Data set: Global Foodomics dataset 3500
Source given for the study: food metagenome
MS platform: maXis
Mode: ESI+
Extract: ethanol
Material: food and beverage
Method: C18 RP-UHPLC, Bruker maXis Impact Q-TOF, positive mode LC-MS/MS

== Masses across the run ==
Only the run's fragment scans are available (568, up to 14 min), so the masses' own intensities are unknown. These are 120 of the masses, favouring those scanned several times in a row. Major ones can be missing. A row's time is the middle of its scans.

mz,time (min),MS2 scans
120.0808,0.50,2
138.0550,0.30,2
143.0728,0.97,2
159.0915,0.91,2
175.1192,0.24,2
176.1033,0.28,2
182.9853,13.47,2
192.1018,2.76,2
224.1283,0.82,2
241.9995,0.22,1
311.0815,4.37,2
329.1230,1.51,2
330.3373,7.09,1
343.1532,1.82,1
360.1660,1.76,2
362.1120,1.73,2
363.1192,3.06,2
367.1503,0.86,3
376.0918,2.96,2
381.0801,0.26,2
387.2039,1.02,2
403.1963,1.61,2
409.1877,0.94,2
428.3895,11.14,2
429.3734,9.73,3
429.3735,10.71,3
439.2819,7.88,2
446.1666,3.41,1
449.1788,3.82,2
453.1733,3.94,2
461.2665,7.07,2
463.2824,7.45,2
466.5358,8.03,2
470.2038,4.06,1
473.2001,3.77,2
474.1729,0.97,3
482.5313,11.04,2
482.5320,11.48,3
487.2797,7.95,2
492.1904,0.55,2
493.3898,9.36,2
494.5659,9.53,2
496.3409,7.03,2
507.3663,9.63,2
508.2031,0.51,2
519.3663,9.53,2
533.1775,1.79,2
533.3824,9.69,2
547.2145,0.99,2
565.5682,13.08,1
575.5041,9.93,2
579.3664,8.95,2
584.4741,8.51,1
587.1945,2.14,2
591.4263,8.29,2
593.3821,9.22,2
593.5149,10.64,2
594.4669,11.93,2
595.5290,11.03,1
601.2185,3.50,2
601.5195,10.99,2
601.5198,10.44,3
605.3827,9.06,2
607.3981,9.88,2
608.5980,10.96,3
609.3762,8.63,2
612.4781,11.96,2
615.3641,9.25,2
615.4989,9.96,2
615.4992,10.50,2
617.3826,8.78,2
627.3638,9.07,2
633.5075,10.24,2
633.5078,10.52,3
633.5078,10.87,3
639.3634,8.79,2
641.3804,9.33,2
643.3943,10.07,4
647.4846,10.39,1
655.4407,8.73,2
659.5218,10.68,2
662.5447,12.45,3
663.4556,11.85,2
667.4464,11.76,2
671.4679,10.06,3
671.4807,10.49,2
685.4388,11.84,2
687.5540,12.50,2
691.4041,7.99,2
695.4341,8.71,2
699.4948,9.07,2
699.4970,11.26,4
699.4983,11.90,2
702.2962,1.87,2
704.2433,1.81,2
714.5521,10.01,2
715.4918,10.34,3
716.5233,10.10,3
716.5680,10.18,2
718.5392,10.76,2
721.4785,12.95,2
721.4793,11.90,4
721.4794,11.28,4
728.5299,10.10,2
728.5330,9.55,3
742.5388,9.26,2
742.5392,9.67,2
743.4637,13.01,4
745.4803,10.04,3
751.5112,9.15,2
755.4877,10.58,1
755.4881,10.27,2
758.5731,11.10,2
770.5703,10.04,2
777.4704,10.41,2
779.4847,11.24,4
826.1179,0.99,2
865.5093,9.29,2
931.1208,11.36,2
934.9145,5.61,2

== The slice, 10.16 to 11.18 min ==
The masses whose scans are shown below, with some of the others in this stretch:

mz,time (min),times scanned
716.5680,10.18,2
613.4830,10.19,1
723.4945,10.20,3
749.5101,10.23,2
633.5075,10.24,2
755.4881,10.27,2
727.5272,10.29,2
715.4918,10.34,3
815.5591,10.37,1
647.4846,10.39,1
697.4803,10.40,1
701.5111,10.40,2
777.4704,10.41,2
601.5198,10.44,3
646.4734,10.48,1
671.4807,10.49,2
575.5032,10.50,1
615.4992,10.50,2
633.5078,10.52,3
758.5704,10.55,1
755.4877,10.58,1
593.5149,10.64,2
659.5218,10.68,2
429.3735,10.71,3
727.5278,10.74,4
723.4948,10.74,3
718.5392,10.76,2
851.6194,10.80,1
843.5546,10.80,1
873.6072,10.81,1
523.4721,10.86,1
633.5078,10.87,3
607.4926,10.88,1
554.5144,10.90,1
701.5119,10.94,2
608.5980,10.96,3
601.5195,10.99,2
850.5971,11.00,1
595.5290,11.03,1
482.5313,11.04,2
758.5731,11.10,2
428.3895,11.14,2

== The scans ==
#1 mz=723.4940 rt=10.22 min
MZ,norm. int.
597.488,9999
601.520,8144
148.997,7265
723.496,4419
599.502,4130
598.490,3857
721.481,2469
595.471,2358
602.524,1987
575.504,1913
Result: Tentatively 1-palmitoyl-2-linoleoyl-glycero-3-phosphoethanol, CCCCCC=CCC=CCCCCCCCC(=O)OC(COC(=O)CCCCCCCCCCCCCCC)COP(=O)(O)OCC or a related isomer (C39H73O8P, [M+Na]+).
Fragment ions:
- 148.997 = C2H7NaO4P+
- 575.504 = C37H67O4+ (loss of C2H6NaO4P)
- 599.502 = C37H68NaO4+ (loss of C2H5O4P)
- 601.520 = C37H70NaO4+ (loss of C2H3O4P)
- 723.496 = C39H73NaO8P+ precursor

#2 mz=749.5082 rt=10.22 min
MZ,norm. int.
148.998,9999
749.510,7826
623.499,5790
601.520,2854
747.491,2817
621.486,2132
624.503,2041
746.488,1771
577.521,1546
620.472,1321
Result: C41H75NaO8P+; most likely C41H75O8P as [M+Na]+. No structure assigned. Likely class: Glycerophospholipids.
Fragment ions:
- 148.998 = C2H7NaO4P+
- 577.521 = C37H69O4+ (loss of C4H6NaO4P)
- 601.520 = C39H69O4+ (loss of C2H6NaO4P)
- 749.510 = C41H75NaO8P+ precursor

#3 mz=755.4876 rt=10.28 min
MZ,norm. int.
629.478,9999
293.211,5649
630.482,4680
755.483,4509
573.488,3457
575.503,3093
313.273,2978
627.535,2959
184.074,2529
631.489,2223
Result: Unassigned.

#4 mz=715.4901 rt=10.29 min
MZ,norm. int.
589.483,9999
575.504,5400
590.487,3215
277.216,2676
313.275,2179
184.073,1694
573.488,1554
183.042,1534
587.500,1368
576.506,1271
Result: Best ion formula, uncertain: C37H73NaO9P+. Another ion of the same compound would help confirm this.
Fragment ions:
- 277.216 = C18H29O2+
- 313.275 = C19H37O3+
- 573.488 = C35H66NaO4+ (loss of C2H7O5P)
- 587.500 = C36H68NaO4+ (loss of CH5O5P)
- 589.483 = C35H66NaO5+ (loss of C2H7O4P)

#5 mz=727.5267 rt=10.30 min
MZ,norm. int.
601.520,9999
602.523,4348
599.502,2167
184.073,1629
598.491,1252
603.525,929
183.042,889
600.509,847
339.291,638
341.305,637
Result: C41H76O8P+; most likely C41H75O8P as [M+H]+. No structure assigned. Likely class: Glycerophospholipids.
Fragment ions:
- 183.042 = C5H12O5P+
- 339.291 = C21H39O3+
- 341.305 = C21H41O3+
- 599.502 = C39H67O4+
- 601.520 = C39H69O4+ (loss of C2H7O4P)

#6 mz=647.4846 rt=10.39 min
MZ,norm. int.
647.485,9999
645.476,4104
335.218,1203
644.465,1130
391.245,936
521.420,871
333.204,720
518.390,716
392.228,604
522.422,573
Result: Best ion formula, uncertain: C37H68NaO7+. This scan alone may not settle the call.

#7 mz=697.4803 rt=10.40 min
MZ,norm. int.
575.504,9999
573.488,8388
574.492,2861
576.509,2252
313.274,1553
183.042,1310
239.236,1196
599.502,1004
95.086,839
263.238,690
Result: C37H71NaO8P+; most likely C37H71O8P as [M+Na]+. No structure assigned. Likely class: Glycerophospholipids. This scan alone may not settle the call.
Ranked candidates for C37H71O8P [M+Na]+:
- CCCCCCC=CCCCCCCCC(=O)OC(COC(=O)CCCCCCCCCCCCCCC)COP(=O)(O)OCC, p=25%
- CCCCCCCCC=CCCCCCCCC(=O)OC(COC(=O)CCCCCCCCCCCCC)COP(=O)(O)OCC, p=3%
- something else, p=72%
Fragment ions:
- 95.086 = C7H11+
- 239.236 = C16H31O+
- 263.238 = C18H31O+
- 313.274 = C19H37O3+
- 573.488 = C35H66NaO4+ (loss of C2H5O4P)
- 599.502 = C37H68NaO4+ (loss of H3PO4)

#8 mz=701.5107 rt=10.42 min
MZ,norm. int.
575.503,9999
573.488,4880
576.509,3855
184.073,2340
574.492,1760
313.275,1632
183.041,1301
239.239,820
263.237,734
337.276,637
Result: Tentatively 1-palmitoyl-2-linoleoyl-glycero-3-phosphoethanol, CCCCCC=CCC=CCCCCCCCC(=O)OC(COC(=O)CCCCCCCCCCCCCCC)COP(=O)(O)OCC or a related isomer (C39H73O8P, [M+H]+). Likely class: Glycerophospholipids.
Fragment ions:
- 183.041 = C5H12O5P+
- 263.237 = C18H31O+
- 573.488 = C37H65O4+
- 575.503 = C37H67O4+ (loss of C2H7O4P)

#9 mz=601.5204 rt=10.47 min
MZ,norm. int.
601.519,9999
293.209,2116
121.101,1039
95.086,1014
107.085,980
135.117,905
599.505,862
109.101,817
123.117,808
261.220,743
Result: Low-mass fragments fit 135.117 C10H15+, 123.117 C9H15+, 121.101 C9H13+, 109.101 C8H13+, 107.085 C8H11+, 95.086 C7H11+.

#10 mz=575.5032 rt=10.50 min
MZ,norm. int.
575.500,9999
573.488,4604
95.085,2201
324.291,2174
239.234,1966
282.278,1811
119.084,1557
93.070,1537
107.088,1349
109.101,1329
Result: Best ion formula, uncertain: C37H67O4+. This scan alone may not settle the call.

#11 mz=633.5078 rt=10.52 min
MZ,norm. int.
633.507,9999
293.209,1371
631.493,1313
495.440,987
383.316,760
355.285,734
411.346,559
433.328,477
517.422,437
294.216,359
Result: C37H70NaO6+; most likely C37H70O6 as [M+Na]+. No structure assigned. Likely class: Glycerolipids.
Fragment ions:
- 293.209 = C16H30NaO3+
- 355.285 = C21H39O4+
- 383.316 = C23H43O4+
- 433.328 = C25H46NaO4+
- 517.422 = C31H58NaO4+ (loss of C6H12O2)
- 633.507 = C37H70NaO6+ precursor

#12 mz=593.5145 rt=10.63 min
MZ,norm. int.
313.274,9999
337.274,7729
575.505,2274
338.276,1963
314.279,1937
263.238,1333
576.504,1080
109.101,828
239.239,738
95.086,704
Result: Best ion formula, uncertain: C37H69O5+.
Fragment ions:
- 95.086 = C7H11+
- 109.101 = C8H13+
- 263.238 = C18H31O+
- 313.274 = C19H37O3+
- 337.274 = C21H37O3+
- 575.505 = C37H67O4+ (loss of H2O)

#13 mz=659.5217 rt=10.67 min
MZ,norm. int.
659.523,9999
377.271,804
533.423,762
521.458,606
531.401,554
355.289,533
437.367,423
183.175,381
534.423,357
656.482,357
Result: Best ion formula, uncertain: C39H72NaO6+. This scan alone may not settle the call.

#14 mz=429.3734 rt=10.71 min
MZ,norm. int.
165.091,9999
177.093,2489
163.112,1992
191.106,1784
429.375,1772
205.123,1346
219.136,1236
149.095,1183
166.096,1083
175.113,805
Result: C29H49O2+; most likely C29H48O2 as [M+H]+. No structure assigned. Likely class: Prenol lipids.
Fragment ions:
- 149.095 = C10H13O+
- 163.112 = C11H15O+
- 165.091 = C10H13O2+
- 175.113 = C12H15O+
- 191.106 = C12H15O2+
- 205.123 = C13H17O2+
- 429.375 = C29H49O2+ precursor

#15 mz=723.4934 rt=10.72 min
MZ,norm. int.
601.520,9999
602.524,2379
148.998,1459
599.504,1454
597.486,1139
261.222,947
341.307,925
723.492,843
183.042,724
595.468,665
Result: C41H72O8P+; most likely C41H71O8P as [M+H]+. No structure assigned. This scan alone may not settle the call.
Fragment ions:
- 183.042 = C5H12O5P+
- 261.222 = C18H29O+
- 599.504 = C39H67O4+ (loss of C2H5O4P)
- 601.520 = C39H69O4+ (loss of C2H3O4P)
- 723.492 = C41H72O8P+ precursor

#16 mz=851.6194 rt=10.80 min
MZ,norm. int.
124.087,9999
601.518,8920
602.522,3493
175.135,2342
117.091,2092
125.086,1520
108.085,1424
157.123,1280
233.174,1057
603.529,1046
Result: Low-mass fragments fit 124.087 C6H10N3+, 117.091 C6H13O2+.

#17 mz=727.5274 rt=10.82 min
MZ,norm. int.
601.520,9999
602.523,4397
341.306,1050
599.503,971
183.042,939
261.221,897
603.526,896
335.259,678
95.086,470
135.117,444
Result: Tentatively CCCCCC=CCC=CCCCCCCCC(=O)OC(COC(=O)CCCCCCCC=CCCCCCCCC)COP(=O)(O)OCC or a related isomer (C41H75O8P, [M+H]+).
Fragment ions:
- 95.086 = C7H11+
- 135.117 = C10H15+
- 183.042 = C5H12O5P+
- 261.221 = C18H29O+
- 335.259 = C21H35O3+
- 341.306 = C21H41O3+
- 599.503 = C39H67O4+
- 601.520 = C39H69O4+ (loss of C2H7O4P)

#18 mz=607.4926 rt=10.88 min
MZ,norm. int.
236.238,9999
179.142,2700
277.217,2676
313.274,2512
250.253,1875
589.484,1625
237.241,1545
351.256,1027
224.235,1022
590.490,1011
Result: The ion is C37H67O6+. Much of the strong signal is not assigned to this ion.

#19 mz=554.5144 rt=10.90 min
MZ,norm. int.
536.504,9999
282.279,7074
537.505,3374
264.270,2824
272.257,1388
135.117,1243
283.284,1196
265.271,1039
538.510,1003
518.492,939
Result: C34H68NO4+; most likely C34H67NO4 as [M+H]+. No structure assigned. Likely class: Sphingolipids.
Fragment ions:
- 135.117 = C10H15+
- 282.279 = C18H36NO+
- 518.492 = C34H64NO2+ (loss of 2 H2O)
- 536.504 = C34H66NO3+ (loss of H2O)

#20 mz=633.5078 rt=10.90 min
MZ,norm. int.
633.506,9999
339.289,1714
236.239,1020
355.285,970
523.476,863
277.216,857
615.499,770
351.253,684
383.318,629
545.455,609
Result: The ion is C37H70NaO6+. This scan alone may not settle the call.

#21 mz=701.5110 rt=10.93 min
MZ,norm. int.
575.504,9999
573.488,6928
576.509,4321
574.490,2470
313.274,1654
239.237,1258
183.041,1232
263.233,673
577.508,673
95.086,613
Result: Tentatively 1-palmitoyl-2-linoleoyl-glycero-3-phosphoethanol, CCCCCC=CCC=CCCCCCCCC(=O)OC(COC(=O)CCCCCCCCCCCCCCC)COP(=O)(O)OCC or a related isomer (C39H73O8P, [M+H]+). Likely class: Glycerophospholipids.
Fragment ions:
- 95.086 = C7H11+
- 183.041 = C5H12O5P+
- 239.237 = C16H31O+
- 313.274 = C19H37O3+
- 573.488 = C37H65O4+
- 575.504 = C37H67O4+ (loss of C2H7O4P)

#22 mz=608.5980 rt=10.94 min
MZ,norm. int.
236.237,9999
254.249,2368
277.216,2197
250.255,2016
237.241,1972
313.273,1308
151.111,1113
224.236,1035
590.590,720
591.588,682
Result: Tentatively the lipid Cer 39:1;O2 (C39H77NO3, [M+H]+). This scan alone may not settle the call.
Fragment ions:
- 151.111 = C10H15O+
- 236.237 = C16H30N+
- 254.249 = C16H32NO+
- 277.216 = C18H29O2+
- 313.273 = C19H37O3+
- 590.590 = C39H76NO2+ (loss of H2O)

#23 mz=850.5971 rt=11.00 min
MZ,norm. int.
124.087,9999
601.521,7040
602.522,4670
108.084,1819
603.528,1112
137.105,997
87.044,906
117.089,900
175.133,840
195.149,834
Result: Low-mass fragments fit 124.087 C6H10N3+, 87.044 C4H7O2+.

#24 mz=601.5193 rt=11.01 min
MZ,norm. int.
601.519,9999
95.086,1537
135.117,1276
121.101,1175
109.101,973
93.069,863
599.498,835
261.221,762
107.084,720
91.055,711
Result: Best ion formula, uncertain: C39H69O4+.
Fragment ions:
- 91.055 = C7H7+
- 93.069 = C7H9+
- 95.086 = C7H11+
- 109.101 = C8H13+
- 121.101 = C9H13+
- 135.117 = C10H15+
- 261.221 = C18H29O+
- 601.519 = C39H69O4+ precursor

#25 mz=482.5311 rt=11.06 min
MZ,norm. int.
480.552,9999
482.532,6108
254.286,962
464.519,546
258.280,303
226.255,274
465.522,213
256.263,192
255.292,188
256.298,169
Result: Reads as inorganic or metal-containing ion.

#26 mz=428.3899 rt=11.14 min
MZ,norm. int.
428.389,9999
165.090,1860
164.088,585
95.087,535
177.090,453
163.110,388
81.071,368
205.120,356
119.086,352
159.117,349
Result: Low-mass fragments fit 159.117 C12H15+, 119.086 C9H11+.

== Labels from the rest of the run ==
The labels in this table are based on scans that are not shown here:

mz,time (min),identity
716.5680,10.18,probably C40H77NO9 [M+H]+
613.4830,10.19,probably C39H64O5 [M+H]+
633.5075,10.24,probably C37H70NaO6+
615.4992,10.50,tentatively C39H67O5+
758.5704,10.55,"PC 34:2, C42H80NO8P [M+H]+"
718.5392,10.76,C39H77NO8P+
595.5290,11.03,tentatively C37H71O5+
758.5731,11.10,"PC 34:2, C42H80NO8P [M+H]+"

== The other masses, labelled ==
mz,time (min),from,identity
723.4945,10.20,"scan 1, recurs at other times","tentatively 1-palmitoyl-2-linoleoyl-glycero-3-phosphoethanol or an isomer, C39H73O8P [M+Na]+ (perhaps background, or a peak's tail)"
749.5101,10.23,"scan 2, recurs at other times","probably C41H75O8P [M+Na]+ (perhaps background, or a peak's tail)"
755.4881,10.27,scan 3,not assigned
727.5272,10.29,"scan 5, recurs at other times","probably C41H75O8P [M+H]+ (perhaps background, or a peak's tail)"
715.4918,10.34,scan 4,tentatively C37H73NaO9P+
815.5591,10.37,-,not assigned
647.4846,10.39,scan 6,tentatively C37H68NaO7+
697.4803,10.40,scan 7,probably C37H71O8P [M+Na]+
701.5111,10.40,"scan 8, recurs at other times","tentatively 1-palmitoyl-2-linoleoyl-glycero-3-phosphoethanol or an isomer, C39H73O8P [M+H]+ (perhaps background, or a peak's tail)"
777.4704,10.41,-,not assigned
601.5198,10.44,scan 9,not assigned
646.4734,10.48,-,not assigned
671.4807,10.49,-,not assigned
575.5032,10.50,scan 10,tentatively C37H67O4+
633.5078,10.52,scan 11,probably C37H70O6 [M+Na]+
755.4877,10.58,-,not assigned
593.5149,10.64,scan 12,tentatively C37H69O5+
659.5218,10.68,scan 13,tentatively C39H72NaO6+
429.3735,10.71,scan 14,probably C29H48O2 [M+H]+
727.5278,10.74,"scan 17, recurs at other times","tentatively CCCCCC=CCC=CCCCCCCCC(=O)OC(COC(=O)CCCCCCCC=CCCCCCCCC)COP(=O)(O)OCC or an isomer, C41H75O8P [M+H]+ (perhaps background, or a peak's tail)"
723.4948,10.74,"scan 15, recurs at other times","probably C41H71O8P [M+H]+ (perhaps background, or a peak's tail)"
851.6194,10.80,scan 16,not assigned
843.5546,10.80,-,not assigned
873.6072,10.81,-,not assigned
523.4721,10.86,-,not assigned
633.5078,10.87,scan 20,probably C37H70NaO6+
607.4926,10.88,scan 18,probably C37H67O6+ (the spectrum may be mixed)
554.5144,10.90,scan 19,probably C34H67NO4 [M+H]+
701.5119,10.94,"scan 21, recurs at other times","tentatively 1-palmitoyl-2-linoleoyl-glycero-3-phosphoethanol or an isomer, C39H73O8P [M+H]+ (perhaps background, or a peak's tail)"
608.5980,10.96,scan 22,"tentatively Cer 39:1;O2, C39H77NO3 [M+H]+"
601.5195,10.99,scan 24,tentatively C39H69O4+
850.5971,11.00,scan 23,not assigned
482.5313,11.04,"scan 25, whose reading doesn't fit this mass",not assigned
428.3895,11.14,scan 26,not assigned